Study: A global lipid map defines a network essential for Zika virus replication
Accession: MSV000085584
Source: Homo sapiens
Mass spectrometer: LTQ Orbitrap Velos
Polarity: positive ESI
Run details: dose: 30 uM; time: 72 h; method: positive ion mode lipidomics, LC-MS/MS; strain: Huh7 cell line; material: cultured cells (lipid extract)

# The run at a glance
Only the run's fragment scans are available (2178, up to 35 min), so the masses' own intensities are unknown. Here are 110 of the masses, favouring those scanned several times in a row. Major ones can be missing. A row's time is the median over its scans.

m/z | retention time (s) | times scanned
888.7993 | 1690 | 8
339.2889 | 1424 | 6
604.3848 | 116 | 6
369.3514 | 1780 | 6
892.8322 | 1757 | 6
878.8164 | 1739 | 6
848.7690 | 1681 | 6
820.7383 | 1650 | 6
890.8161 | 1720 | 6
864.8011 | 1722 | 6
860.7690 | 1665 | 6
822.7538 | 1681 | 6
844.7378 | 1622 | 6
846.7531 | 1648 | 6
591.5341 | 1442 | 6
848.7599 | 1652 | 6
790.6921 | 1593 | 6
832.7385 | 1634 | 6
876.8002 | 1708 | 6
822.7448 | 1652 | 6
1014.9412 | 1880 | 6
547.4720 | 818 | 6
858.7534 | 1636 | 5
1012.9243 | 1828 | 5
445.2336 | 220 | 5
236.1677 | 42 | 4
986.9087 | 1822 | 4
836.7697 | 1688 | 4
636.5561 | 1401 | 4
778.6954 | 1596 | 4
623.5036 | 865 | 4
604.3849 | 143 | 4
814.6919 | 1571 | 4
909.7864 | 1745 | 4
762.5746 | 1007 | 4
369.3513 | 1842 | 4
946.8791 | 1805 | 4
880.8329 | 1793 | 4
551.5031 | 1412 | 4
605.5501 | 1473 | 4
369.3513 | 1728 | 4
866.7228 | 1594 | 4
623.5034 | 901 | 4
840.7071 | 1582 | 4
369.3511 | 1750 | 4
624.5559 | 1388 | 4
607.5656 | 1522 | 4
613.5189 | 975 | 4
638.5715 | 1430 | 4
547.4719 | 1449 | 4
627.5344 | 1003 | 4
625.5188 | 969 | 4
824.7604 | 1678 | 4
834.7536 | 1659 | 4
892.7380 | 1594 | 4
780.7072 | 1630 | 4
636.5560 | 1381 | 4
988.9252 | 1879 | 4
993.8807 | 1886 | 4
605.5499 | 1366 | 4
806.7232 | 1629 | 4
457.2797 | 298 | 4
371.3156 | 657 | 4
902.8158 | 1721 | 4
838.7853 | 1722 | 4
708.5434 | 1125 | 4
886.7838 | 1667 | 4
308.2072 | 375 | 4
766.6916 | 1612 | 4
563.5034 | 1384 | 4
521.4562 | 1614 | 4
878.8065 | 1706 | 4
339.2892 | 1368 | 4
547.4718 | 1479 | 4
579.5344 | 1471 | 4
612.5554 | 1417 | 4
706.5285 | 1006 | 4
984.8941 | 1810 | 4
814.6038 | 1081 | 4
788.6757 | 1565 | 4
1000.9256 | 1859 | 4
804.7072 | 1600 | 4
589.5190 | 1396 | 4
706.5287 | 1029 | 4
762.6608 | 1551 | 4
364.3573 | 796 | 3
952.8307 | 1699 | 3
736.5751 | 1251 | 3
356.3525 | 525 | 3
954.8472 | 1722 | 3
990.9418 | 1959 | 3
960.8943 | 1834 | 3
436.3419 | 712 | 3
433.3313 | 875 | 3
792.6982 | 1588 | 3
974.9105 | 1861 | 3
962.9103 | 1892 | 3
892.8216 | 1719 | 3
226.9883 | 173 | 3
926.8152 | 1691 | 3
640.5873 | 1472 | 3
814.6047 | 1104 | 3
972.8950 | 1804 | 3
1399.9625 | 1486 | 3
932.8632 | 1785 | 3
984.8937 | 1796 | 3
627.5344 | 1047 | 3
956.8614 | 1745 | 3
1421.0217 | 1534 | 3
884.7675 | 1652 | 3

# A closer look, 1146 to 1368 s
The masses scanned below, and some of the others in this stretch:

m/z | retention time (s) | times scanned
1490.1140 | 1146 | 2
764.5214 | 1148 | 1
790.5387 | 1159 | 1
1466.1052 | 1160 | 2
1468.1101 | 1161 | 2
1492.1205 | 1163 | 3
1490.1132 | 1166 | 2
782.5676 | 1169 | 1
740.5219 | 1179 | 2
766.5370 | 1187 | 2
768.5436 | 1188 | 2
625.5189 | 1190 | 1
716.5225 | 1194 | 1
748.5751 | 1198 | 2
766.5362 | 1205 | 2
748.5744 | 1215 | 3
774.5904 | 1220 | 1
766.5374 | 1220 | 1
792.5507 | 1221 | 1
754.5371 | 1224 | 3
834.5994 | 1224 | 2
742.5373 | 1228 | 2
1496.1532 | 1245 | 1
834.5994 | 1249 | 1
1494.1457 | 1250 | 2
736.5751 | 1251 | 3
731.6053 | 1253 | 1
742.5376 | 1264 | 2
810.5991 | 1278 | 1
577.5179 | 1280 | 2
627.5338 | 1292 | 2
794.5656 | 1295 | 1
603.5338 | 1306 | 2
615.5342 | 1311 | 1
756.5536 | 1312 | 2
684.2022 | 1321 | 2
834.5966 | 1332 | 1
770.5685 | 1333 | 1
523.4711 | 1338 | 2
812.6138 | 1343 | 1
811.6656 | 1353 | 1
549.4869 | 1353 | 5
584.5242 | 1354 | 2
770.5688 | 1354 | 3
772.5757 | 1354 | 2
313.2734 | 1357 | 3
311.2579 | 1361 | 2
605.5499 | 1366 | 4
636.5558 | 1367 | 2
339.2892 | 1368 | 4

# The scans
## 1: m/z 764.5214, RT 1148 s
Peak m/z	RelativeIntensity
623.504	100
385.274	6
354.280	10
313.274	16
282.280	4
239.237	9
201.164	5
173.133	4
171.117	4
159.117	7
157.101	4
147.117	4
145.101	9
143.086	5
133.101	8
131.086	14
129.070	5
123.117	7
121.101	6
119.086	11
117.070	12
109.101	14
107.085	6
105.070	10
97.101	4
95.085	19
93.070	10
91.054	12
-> phosphatidylethanolamine; PE 38:6; C43H74NO8P; [M+H]+.

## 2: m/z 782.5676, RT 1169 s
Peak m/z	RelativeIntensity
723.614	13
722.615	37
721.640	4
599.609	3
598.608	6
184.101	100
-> Composition C44H81NO8P+; not identified further. Likely class: Glycerophospholipids.

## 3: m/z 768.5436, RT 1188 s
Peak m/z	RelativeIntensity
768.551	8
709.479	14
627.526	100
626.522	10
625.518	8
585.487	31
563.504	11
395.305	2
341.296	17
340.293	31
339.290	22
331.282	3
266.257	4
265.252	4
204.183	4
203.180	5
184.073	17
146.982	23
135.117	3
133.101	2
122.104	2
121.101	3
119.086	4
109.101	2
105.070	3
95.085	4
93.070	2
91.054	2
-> Best ion formula, uncertain: C43H77NO8P+. The selected precursor is its M+2 isotope peak.

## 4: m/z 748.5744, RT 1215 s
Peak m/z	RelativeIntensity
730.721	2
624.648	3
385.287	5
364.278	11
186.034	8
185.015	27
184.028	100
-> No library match. Formula candidates: C41H84NO6P2+, score 0.12.

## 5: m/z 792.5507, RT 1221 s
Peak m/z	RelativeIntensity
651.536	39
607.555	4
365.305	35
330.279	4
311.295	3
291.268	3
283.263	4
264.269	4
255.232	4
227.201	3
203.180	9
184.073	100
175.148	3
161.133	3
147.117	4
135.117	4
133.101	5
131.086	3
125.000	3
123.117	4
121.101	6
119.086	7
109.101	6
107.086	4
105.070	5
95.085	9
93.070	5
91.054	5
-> Best ion formula, uncertain: C45H79NO8P+. This scan alone may not settle the call.

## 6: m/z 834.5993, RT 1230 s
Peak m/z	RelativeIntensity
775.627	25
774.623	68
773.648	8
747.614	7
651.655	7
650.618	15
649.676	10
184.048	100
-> Best ion formula, uncertain: C48H85NO8P+. This scan alone may not settle the call.

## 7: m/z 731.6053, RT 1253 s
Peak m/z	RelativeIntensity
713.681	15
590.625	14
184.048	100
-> Best ion formula, uncertain: C41H84N2O6P+.

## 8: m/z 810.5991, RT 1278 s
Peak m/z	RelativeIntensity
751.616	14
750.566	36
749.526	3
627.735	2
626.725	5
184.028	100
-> Best ion formula, uncertain: C46H85NO8P+. This scan alone may not settle the call.

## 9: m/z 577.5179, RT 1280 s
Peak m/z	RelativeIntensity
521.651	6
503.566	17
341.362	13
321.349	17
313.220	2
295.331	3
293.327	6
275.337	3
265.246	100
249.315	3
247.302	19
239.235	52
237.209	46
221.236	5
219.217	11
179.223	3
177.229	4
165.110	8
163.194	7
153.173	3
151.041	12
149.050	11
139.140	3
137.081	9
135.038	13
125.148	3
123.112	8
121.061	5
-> Best ion formula, uncertain: C37H69O4+. This scan alone may not settle the call.

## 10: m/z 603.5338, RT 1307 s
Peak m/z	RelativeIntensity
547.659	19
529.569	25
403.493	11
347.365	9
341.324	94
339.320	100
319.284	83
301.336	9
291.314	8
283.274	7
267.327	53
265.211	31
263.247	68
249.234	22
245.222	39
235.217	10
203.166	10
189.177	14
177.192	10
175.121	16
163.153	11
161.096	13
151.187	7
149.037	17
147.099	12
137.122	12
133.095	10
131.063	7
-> Assigned ions: 319.284 C18H39O4+, 161.096 C11H13O+. Best ion formula, uncertain: C39H71O4+. Much of the strong signal is not assigned to this ion.

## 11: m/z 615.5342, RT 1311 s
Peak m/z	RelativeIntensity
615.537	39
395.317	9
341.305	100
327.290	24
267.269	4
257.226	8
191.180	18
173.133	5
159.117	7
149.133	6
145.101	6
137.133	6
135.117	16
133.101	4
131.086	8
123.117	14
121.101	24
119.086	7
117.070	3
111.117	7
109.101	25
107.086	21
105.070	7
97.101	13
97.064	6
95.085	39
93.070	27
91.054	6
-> Fragment formulas: 341.305 C21H41O3+, 327.290 C20H39O3+, 121.101 C9H13+, 109.101 C8H13+, 95.085 C7H11+, 93.070 C7H9+. Best ion formula, uncertain: C40H71O4+. Likely class: Glycerolipids.

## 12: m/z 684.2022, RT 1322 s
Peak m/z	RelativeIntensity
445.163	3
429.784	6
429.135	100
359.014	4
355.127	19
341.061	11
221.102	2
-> Likely siloxane background ion. This scan alone may not settle the call.

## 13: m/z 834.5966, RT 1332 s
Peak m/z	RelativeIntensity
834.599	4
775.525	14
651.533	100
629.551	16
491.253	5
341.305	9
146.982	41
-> Assigned ions: 775.525 C43H77NaO8P+, 491.253 C25H41NaO6P+, 341.305 C21H41O3+, 146.982 C2H5NaO4P+. Best ion formula, uncertain: C46H86NNaO8P+. Likely class: Glycerophospholipids.

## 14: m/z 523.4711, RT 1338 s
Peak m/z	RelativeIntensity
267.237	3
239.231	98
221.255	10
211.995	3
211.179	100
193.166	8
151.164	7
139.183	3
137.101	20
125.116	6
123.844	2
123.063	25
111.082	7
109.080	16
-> Composition C33H63O4+; not identified further. This scan alone may not settle the call. Much of the strong signal is not assigned to this ion.

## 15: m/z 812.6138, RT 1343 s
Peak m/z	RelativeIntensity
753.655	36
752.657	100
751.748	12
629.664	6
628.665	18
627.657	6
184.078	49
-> Best ion formula, uncertain: C46H87NO8P+. Much of the strong signal is not assigned to this ion.

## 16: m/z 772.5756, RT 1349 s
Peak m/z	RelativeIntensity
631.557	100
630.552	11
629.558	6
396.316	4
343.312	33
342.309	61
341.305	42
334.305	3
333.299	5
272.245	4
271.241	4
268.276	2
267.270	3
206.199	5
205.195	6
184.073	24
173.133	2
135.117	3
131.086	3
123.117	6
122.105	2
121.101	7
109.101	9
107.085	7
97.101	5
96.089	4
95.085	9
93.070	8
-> Composition C43H81NO8P+; not identified further. Likely class: Glycerophospholipids. The selected precursor is its M+2 isotope peak.

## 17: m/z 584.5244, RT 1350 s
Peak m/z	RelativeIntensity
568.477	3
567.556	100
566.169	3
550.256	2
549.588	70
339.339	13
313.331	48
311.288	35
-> Best ion formula, uncertain: C35H70NO5+. Much of the strong signal is not assigned to this ion.

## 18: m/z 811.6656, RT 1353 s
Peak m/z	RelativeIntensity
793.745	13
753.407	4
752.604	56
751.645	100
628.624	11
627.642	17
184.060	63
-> Best ion formula, uncertain: C47H92N2O6P+. This scan alone may not settle the call.

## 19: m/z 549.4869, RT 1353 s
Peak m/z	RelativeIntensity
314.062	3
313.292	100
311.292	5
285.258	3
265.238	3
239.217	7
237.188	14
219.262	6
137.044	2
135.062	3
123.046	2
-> Composition C35H65O4+; not identified further. This scan alone may not settle the call. Much of the strong signal is not assigned to this ion.

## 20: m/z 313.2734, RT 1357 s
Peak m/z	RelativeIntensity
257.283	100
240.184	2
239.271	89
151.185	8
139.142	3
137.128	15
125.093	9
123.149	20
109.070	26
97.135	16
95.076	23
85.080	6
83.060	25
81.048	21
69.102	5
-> Best ion formula, uncertain: C19H37O3+. Much of the strong signal is not assigned to this ion.

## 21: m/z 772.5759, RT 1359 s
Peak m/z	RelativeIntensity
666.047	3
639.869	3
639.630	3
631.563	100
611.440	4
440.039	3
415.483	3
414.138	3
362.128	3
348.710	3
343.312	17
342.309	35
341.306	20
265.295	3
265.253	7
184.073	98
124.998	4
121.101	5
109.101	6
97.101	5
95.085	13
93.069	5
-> Composition C43H81NO8P+; not identified further. Likely class: Glycerophospholipids. The selected precursor is its M+2 isotope peak.

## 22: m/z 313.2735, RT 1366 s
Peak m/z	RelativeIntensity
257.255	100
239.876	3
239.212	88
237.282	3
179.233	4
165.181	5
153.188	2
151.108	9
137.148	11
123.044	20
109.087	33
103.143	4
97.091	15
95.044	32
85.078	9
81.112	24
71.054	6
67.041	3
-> Composition C19H37O3+; not identified further. This scan alone may not settle the call. Much of the strong signal is not assigned to this ion.

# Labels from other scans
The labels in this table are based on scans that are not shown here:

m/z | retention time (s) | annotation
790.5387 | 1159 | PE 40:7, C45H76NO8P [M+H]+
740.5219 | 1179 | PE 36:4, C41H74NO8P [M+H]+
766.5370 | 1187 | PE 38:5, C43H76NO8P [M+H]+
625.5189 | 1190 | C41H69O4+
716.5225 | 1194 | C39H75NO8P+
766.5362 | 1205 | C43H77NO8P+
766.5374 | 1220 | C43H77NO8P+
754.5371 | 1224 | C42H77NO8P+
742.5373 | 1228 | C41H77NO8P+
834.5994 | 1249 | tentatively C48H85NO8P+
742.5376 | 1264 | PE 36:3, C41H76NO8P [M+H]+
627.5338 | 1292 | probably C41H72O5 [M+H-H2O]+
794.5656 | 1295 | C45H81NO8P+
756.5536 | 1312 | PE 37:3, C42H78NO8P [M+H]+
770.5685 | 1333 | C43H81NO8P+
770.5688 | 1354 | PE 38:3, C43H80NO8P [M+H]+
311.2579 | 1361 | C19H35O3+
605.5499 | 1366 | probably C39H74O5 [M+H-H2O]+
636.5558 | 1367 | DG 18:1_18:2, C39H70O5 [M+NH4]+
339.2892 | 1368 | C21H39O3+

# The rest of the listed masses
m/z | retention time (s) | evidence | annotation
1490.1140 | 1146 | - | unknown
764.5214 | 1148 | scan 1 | PE 38:6, C43H74NO8P [M+H]+
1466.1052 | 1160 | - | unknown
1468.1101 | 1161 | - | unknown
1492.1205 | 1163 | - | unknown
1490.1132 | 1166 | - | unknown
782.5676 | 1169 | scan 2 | C44H81NO8P+
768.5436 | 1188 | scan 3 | perhaps an isotope peak of C43H77NO8P+
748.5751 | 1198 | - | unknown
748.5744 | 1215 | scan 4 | unknown
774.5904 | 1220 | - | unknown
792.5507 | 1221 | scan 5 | tentatively C45H79NO8P+
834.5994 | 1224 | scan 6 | tentatively C48H85NO8P+
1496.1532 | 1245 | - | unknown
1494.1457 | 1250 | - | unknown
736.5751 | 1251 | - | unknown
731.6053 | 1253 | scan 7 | tentatively C41H84N2O6P+
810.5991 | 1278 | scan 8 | tentatively C46H85NO8P+
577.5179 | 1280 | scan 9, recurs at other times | tentatively C37H69O4+ (perhaps background, or a peak's tail)
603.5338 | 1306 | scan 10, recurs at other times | tentatively C39H71O4+ (the spectrum may be mixed) (perhaps background, or a peak's tail)
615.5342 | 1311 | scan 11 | tentatively C40H71O4+
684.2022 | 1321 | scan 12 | probably a siloxane background ion
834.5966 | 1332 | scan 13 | tentatively C46H86NNaO8P+
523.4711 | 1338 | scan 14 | probably C33H63O4+ (the spectrum may be mixed)
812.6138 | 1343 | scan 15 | tentatively C46H87NO8P+ (the spectrum may be mixed)
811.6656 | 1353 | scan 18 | tentatively C47H92N2O6P+
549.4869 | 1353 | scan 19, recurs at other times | probably C35H65O4+ (the spectrum may be mixed) (perhaps background, or a peak's tail)
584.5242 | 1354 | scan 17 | tentatively C35H70NO5+ (the spectrum may be mixed)
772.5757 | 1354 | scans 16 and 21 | perhaps an isotope peak of C43H81NO8P+
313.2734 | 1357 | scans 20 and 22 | tentatively C19H37O3+ (the spectrum may be mixed)